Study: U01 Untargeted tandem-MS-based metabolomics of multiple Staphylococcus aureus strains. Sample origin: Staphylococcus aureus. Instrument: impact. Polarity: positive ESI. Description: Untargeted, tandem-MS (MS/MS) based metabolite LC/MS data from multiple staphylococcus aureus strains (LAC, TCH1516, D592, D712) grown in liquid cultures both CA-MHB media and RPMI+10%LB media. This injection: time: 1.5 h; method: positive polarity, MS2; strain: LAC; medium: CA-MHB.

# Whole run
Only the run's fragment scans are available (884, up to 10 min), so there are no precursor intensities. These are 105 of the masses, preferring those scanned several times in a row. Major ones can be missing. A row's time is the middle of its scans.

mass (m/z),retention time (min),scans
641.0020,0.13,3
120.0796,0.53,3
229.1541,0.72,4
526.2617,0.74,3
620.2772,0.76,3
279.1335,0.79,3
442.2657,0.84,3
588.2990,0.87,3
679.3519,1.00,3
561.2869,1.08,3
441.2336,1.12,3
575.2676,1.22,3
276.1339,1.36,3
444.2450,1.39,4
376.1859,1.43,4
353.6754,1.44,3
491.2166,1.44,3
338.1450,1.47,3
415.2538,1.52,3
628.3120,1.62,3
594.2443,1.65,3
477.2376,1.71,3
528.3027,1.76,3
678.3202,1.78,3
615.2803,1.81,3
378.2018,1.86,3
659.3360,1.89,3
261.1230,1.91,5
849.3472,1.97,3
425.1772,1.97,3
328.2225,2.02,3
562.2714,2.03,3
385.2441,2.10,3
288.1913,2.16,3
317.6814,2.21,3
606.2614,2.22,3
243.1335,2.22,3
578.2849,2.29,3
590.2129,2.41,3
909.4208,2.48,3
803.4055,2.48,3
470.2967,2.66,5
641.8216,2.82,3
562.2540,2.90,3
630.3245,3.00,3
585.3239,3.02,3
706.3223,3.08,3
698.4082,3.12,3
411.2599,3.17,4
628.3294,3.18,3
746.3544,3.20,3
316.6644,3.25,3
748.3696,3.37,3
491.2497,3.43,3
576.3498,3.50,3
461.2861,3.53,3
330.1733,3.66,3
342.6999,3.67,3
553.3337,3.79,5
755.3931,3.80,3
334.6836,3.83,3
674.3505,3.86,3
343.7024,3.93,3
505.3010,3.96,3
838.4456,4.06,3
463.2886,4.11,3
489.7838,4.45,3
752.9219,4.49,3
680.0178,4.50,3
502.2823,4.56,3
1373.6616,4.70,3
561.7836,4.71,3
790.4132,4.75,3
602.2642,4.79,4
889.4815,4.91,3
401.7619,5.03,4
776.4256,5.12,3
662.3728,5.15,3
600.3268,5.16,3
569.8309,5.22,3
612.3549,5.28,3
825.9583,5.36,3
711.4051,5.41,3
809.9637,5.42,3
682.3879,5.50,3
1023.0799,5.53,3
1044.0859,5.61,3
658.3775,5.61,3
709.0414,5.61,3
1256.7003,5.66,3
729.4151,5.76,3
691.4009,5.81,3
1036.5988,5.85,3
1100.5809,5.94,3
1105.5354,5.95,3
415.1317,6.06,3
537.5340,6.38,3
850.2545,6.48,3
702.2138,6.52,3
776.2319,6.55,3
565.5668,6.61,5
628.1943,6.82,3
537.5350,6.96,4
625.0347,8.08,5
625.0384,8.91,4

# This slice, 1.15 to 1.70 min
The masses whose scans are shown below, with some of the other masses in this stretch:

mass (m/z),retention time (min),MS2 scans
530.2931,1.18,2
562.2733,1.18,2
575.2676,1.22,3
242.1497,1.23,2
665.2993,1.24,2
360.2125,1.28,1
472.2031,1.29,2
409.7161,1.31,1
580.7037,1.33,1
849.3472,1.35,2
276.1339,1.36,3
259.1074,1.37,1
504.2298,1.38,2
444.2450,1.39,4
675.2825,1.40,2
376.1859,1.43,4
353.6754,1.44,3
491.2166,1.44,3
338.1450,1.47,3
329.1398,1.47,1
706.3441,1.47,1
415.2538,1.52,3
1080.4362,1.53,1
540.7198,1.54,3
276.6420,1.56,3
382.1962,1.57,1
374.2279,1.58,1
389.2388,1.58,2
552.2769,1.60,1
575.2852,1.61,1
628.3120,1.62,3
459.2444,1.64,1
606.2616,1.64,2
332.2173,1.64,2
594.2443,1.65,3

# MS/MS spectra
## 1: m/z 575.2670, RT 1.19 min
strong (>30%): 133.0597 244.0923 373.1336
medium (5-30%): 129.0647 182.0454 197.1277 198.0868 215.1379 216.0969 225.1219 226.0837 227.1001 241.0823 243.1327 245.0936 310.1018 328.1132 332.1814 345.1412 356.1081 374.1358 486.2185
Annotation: Tentative composition C23H39N6O11+.
Fragment ions: 129.0647 C5H9N2O2+; 133.0597 C4H9N2O3+; 197.1277 C10H17N2O2+; 198.0868 C8H12N3O3+; 215.1379 C10H19N2O3+; 216.0969 C8H14N3O4+; 225.1219 C11H17N2O3+; 226.0837 C14H12NO2+; 227.1001 C10H15N2O4+; 244.0923 C9H14N3O5+; 310.1018 C13H16N3O6+; 328.1132 C13H18N3O7+; 345.1412 C13H21N4O7+; 356.1081 C14H18N3O8+; 373.1336 C14H21N4O8+; 486.2185 C20H32N5O9+ loss of C3H7NO2

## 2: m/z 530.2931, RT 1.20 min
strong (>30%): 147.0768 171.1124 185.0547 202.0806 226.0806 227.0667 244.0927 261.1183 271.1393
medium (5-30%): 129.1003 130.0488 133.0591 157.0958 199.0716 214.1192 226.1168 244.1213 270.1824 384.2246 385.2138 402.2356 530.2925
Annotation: [M+H]+ of C22H39N7O8; a weak lead is CCC(C)C(N)C(=O)NCC(=O)NC(C(=O)NC(CC(N)=O)C(=O)NC(CCC(N)=O)C(=O)O)C(C)C or something close to it. Class: Polypeptides.
Fragment ions: 130.0488 C5H8NO3+; 133.0591 C4H9N2O3+; 147.0768 C5H11N2O3+; 157.0958 C7H13N2O2+; 171.1124 C8H15N2O2+; 226.1168 C10H16N3O3+; 261.1183 C9H17N4O5+; 270.1824 C18H24NO+; 530.2925 C22H40N7O8+ precursor
Possible structures for C22H39N7O8 [M+H]+ (probability): CCC(C)C(N)C(=O)NCC(=O)NC(C(=O)NC(CC(N)=O)C(=O)NC(CCC(N)=O)C(=O)O)C(C)C 0.14; CC(C)CC(N)C(=O)NCC(=O)NC(C(=O)NC(CC(N)=O)C(=O)NC(CCC(N)=O)C(=O)O)C(C)C (in silico) 0.03; something else 0.83

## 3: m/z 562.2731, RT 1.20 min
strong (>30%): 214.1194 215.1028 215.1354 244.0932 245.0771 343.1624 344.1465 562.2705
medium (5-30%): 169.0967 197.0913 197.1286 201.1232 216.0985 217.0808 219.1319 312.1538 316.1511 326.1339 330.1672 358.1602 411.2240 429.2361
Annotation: Ion C23H40N5O11+, likely [M+H]+ of C23H39N5O11; structure open.
Fragment ions: 169.0967 C8H13N2O2+; 197.0913 C9H13N2O3+; 197.1286 C10H17N2O2+; 201.1232 C9H17N2O3+; 215.1028 C9H15N2O4+; 217.0808 C8H13N2O5+; 219.1319 C9H19N2O4+; 312.1538 C14H22N3O5+; 326.1339 C14H20N3O6+; 562.2705 C23H40N5O11+ precursor

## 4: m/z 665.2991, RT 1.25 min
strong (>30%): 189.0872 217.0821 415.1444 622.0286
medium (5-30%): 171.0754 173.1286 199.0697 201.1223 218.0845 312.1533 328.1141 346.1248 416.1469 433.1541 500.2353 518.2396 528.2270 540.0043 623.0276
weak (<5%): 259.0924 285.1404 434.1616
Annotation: Ion C26H45N6O14+, likely [M+H]+ of C26H44N6O14; structure open. Class: Polypeptides.
Fragment ions: 171.0754 C7H11N2O3+; 173.1286 C8H17N2O2+; 201.1223 C9H17N2O3+; 312.1533 C14H22N3O5+

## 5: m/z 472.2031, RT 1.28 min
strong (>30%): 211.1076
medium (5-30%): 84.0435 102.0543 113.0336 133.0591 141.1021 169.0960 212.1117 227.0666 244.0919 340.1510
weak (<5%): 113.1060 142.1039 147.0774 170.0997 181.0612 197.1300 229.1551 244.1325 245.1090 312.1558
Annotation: Tentative composition C19H30N5O9+.
Fragment ions: 84.0435 C4H6NO+; 102.0543 C4H8NO2+; 113.0336 C4H5N2O2+; 133.0591 C4H9N2O3+; 141.1021 C7H13N2O+; 169.0960 C8H13N2O2+; 211.1076 C10H15N2O3+; 244.0919 C9H14N3O5+

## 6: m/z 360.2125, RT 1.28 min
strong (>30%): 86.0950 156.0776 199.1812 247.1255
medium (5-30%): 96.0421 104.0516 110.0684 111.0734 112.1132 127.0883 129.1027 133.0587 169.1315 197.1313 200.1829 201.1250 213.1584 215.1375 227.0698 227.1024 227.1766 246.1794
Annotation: Tentative composition C16H30N3O6+.
Fragment ions: 86.0950 C5H12N+; 129.1027 C6H13N2O+; 133.0587 C4H9N2O3+; 169.1315 C9H17N2O+ loss of C7H13NO5; 197.1313 C15H17+; 201.1250 C14H17O+; 213.1584 C11H21N2O2+ loss of C5H9NO4; 215.1375 C10H19N2O3+ loss of C6H11NO3; 227.1024 C10H15N2O4+ loss of C6H15NO2; 246.1794 C11H24N3O3+ loss of C5H6O3; 247.1255 C10H19N2O5+ loss of C6H11NO
Possible structures for C16H29N3O6 [M+H]+ (probability): Leu-Leu-Asp, CC(C)CC(N)C(=O)NC(CC(C)C)C(=O)NC(CC(=O)O)C(=O)O 0.14; Ile-Leu-Asp, CCC(C)C(N)C(=O)NC(CC(C)C)C(=O)NC(CC(=O)O)C(=O)O 0.10; Ile-Ile-Asp, CCC(C)C(N)C(=O)NC(C(=O)NC(CC(=O)O)C(=O)O)C(C)CC 0.06; Leu-Asp-Leu, CC(C)CC(N)C(=O)NC(CC(=O)O)C(=O)NC(CC(C)C)C(=O)O 0.04; Leu-Ile-Asp, CCC(C)C(NC(=O)C(N)CC(C)C)C(=O)NC(CC(=O)O)C(=O)O 0.04; something else 0.62

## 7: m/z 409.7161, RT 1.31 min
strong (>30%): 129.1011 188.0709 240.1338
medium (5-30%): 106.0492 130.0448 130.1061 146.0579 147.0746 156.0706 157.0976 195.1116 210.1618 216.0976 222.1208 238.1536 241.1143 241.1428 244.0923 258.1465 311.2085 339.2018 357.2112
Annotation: Small ions: 147.0746 C5H11N2O3+, 106.0492 C3H8NO3+.

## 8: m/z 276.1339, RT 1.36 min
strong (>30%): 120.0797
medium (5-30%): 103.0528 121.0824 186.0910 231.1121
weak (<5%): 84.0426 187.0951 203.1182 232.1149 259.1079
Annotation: [M+H]+ of C14H17N3O3; a weak lead is Cyclo(S-Phe-S-Gln), NC(=O)CCC1NC(=O)C(Cc2ccccc2)NC1=O or something close to it. Class: Carboxylic acids and derivatives.
Fragment ions: 84.0426 C4H6NO+ loss of C10H12N2O2; 103.0528 C8H7+ loss of C6H11N3O3; 120.0797 C8H10N+ loss of C6H8N2O3; 186.0910 C12H12NO+ loss of C2H6N2O2; 231.1121 C13H15N2O2+ loss of CH3NO

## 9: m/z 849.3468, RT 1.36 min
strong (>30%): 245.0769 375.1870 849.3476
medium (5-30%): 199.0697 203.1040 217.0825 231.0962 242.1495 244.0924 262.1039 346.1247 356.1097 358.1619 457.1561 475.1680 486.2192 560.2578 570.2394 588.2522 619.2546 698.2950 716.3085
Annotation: Tentative composition C33H53N8O18+.
Fragment ions: 217.0825 C9H9N6O+; 242.1495 C11H20N3O3+; 849.3476 C33H53N8O18+ precursor

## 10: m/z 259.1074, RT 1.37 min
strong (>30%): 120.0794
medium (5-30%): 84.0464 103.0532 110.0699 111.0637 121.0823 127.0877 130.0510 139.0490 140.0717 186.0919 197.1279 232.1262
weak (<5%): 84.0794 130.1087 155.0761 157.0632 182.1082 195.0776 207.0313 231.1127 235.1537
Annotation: Comes out with scan 8, and together they fit one molecule, C14H17N3O3, as [M+H]+ there and [M+H-NH3]+ here. The ion is then C14H15N2O3+.
Fragment ions: 84.0794 C5H10N+ loss of C9H5NO3; 103.0532 C8H7+ loss of C6H8N2O3; 120.0794 C8H10N+ loss of C6H5NO3; 139.0490 C6H7N2O2+ loss of C8H8O

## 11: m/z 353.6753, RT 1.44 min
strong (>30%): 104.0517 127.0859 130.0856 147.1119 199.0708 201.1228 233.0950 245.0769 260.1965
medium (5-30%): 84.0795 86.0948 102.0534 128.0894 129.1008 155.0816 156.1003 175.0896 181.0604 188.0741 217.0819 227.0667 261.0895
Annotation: Small ions: 102.0534 C4H8NO2+, 86.0948 C5H12N+, 84.0795 C5H10N+.

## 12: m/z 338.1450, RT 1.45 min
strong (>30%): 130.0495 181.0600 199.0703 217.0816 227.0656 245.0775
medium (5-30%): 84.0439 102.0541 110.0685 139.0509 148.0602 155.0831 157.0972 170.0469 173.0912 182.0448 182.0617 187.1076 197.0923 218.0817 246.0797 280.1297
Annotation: Small ions: 130.0495 C5H8NO3+, 102.0541 C4H8NO2+, 84.0439 C4H6NO+. Commonly read as 84.0439 (glutamate or glutamine fragment), though other structures fit.

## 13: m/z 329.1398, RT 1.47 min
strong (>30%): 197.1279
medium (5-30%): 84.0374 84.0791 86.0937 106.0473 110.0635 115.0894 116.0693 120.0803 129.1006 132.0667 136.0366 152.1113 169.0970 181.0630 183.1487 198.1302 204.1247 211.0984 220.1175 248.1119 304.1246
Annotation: Small ions: 120.0803 C8H10N+, 116.0693 C5H10NO2+, 84.0791 C5H10N+.

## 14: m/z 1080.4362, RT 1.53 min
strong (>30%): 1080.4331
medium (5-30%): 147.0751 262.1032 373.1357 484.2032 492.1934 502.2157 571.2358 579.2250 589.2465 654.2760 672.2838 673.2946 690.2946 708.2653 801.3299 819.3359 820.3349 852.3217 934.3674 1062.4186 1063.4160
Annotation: Neutral losses: H2O to 1062.4186, C6H10O4 to 934.3674.

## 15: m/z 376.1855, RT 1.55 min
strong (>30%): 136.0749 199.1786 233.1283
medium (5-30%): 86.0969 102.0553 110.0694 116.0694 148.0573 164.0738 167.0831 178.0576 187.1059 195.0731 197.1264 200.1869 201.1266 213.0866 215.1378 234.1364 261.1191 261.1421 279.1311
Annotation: Tentative composition C19H26N3O5+.
Fragment ions: 86.0969 C5H12N+; 102.0553 C4H8NO2+; 110.0694 C5H8N3+; 116.0694 C5H10NO2+; 136.0749 C8H10NO+; 167.0831 C13H11+; 187.1059 C8H15N2O3+ loss of C11H11NO2; 197.1264 C10H17N2O2+ loss of C9H9NO3; 201.1266 C14H17O+ loss of C5H9N3O4; 213.0866 C9H13N2O4+ loss of C10H13NO; 215.1378 C10H19N2O3+ loss of C9H7NO2; 233.1283 C13H17N2O2+ loss of C6H9NO3; 261.1421 C11H21N2O5+ loss of C8H5N; 279.1311 C14H19N2O4+ loss of C5H7NO
Possible structures for C19H25N3O5 [M+H]+ (probability): Pro-Tyr-Pro, O=C(NC(Cc1ccc(O)cc1)C(=O)N1CCCC1C(=O)O)C1CCCN1 0.21; Tyr-Pro-Pro, NC(Cc1ccc(O)cc1)C(=O)N1CCCC1C(=O)N1CCCC1C(=O)O 0.10; O=C(NC(Cc1cccc(O)c1)C(=O)N1CCCC1C(=O)O)C1CCCN1 (in silico) 0.03; something else 0.66

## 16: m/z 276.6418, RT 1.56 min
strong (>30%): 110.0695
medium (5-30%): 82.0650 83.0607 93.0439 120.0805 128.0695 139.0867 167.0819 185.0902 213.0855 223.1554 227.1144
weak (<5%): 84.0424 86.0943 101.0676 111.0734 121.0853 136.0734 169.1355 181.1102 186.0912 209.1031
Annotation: Unassigned.

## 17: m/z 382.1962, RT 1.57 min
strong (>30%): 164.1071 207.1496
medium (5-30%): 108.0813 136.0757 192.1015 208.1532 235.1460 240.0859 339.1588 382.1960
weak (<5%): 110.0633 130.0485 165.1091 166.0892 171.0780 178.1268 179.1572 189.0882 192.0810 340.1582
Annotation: Tentative composition C18H28N3O6+.
Fragment ions: 108.0813 C7H10N+; 136.0757 C8H10NO+; 164.1071 C10H14NO+; 192.1015 C11H14NO2+ loss of C7H14N2O4; 207.1496 C12H19N2O+ loss of C6H9NO5; 240.0859 C11H14NO5+ loss of C7H14N2O; 382.1960 C18H28N3O6+ precursor

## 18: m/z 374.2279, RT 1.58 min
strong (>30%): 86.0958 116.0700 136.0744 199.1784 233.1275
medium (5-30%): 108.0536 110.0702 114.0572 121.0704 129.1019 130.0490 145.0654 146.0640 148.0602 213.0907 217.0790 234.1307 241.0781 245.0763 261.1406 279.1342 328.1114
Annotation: Tentative composition C17H32N3O6+.
Fragment ions: 86.0958 C5H12N+; 108.0536 C5H6N3+; 110.0702 C5H8N3+; 116.0700 C5H10NO2+; 129.1019 C6H13N2O+; 130.0490 C5H8NO3+; 136.0744 C8H10NO+; 148.0602 C5H10NO4+; 199.1784 C11H23N2O+ loss of C6H9NO5; 213.0907 C14H13O2+; 217.0790 C8H13N2O5+ loss of C9H19NO; 245.0763 C9H13N2O6+ loss of C8H19N; 261.1406 C11H21N2O5+ loss of C6H11NO; 279.1342 C14H19N2O4+
Possible structures for C17H31N3O6 [M+H]+ (probability): Leu-Leu-Glu, CC(C)CC(N)C(=O)NC(CC(C)C)C(=O)NC(CCC(=O)O)C(=O)O 0.21; Ile-Ile-Glu, CCC(C)C(N)C(=O)NC(C(=O)NC(CCC(=O)O)C(=O)O)C(C)CC 0.15; Ile-Leu-Glu, CCC(C)C(N)C(=O)NC(CC(C)C)C(=O)NC(CCC(=O)O)C(=O)O 0.08; Leu-Ile-Glu, CCC(C)C(NC(=O)C(N)CC(C)C)C(=O)NC(CCC(=O)O)C(=O)O 0.04; something else 0.52

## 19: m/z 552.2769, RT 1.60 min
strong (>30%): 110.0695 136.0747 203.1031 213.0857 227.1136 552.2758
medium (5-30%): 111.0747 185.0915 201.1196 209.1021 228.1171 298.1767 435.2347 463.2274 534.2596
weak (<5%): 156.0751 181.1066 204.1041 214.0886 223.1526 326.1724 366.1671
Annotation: Ion C24H38N7O8+, likely [M+H]+ of C24H37N7O8; structure open.
Fragment ions: 110.0695 C5H8N3+; 136.0747 C8H10NO+; 156.0751 C6H10N3O2+; 185.0915 C8H13N2O3+; 203.1031 C9H11N6+; 463.2274 C21H31N6O6+ loss of C3H7NO2; 534.2596 C24H36N7O7+ loss of H2O; 552.2758 C24H38N7O8+ precursor

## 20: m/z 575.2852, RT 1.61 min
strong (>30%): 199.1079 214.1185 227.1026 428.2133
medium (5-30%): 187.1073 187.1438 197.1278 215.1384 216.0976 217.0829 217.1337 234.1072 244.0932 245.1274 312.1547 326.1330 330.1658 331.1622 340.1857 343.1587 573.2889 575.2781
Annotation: [M+H]+ of C27H38N6O8; a weak lead is NC(=O)CCC(NC(=O)C1CCCN1C(=O)C1CCCN1C(=O)C(N)Cc1ccccc1)C(=O)NC(CO)C(=O)O or something close to it. Class: Polypeptides. This scan alone may not settle the call.
Fragment ions: 187.1073 C8H15N2O3+; 187.1438 C9H19N2O2+; 197.1278 C10H17N2O2+; 199.1079 C9H15N2O3+; 215.1384 C10H19N2O3+; 216.0976 C8H14N3O4+; 217.1337 C13H17N2O+; 234.1072 C8H16N3O5+; 245.1274 C14H17N2O2+; 326.1330 C14H20N3O6+; 331.1622 C18H23N2O4+; 343.1587 C14H23N4O6+; 575.2781 C27H39N6O8+ precursor

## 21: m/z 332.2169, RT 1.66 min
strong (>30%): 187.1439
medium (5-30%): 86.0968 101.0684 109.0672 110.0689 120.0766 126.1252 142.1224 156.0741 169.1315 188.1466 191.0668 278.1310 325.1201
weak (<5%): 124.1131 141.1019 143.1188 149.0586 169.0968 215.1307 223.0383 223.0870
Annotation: Tentative composition C15H30N3O5+. This scan alone may not settle the call.
Fragment ions: 86.0968 C5H12N+; 120.0766 C3H10N3O2+; 141.1019 C7H13N2O+ loss of C8H17NO4; 142.1224 C8H16NO+ loss of C7H14N2O4; 149.0586 C9H9O2+; 169.0968 C8H13N2O2+ loss of C7H17NO3; 169.1315 C9H17N2O+ loss of C6H13NO4; 187.1439 C9H19N2O2+ loss of C6H11NO3

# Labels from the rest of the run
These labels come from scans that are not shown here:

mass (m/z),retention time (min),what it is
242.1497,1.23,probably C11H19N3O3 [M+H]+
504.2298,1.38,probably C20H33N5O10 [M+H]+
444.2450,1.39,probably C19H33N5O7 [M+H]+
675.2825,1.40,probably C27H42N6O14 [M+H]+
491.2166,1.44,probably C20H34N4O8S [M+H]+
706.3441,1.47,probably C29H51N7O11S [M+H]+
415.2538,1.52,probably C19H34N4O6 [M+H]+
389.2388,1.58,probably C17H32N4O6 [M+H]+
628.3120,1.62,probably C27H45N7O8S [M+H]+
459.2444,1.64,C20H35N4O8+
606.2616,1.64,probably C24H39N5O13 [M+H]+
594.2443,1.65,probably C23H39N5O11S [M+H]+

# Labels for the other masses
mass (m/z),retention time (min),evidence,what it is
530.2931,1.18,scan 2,"tentatively CCC(C)C(N)C(=O)NCC(=O)NC(C(=O)NC(CC(N)=O)C(=O)NC(CCC(N)=O)C(=O)O)C(C)C or an isomer, C22H39N7O8 [M+H]+"
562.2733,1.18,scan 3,probably C23H39N5O11 [M+H]+
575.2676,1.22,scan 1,tentatively C23H39N6O11+
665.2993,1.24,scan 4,probably C26H44N6O14 [M+H]+
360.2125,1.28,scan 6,tentatively C16H30N3O6+
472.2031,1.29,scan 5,tentatively C19H30N5O9+
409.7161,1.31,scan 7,unknown
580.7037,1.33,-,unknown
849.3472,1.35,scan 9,tentatively C33H53N8O18+
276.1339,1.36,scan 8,"tentatively Cyclo(S-Phe-S-Gln) or an isomer, C14H17N3O3 [M+H]+"
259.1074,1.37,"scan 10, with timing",probably [M+H-NH3]+ of the molecule that gives 276.1339 (tentatively Cyclo(S-Phe-S-Gln) or an isomer)
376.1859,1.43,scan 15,tentatively C19H26N3O5+
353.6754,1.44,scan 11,unknown
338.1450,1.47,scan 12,unknown
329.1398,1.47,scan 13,unknown
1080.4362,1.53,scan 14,unknown
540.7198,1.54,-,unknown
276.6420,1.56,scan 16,unknown
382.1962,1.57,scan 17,tentatively C18H28N3O6+
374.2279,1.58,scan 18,tentatively C17H32N3O6+
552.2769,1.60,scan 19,probably C24H37N7O8 [M+H]+
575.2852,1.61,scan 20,"tentatively NC(=O)CCC(NC(=O)C1CCCN1C(=O)C1CCCN1C(=O)C(N)Cc1ccccc1)C(=O)NC(CO)C(=O)O or an isomer, C27H38N6O8 [M+H]+"
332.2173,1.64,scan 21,tentatively C15H30N3O5+

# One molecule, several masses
- At 1.36 min, 2 masses probably come from one molecule, tentatively Cyclo(S-Phe-S-Gln) or an isomer (C14H17N3O3): 276.1339 [M+H]+ and 259.1074 [M+H-NH3]+.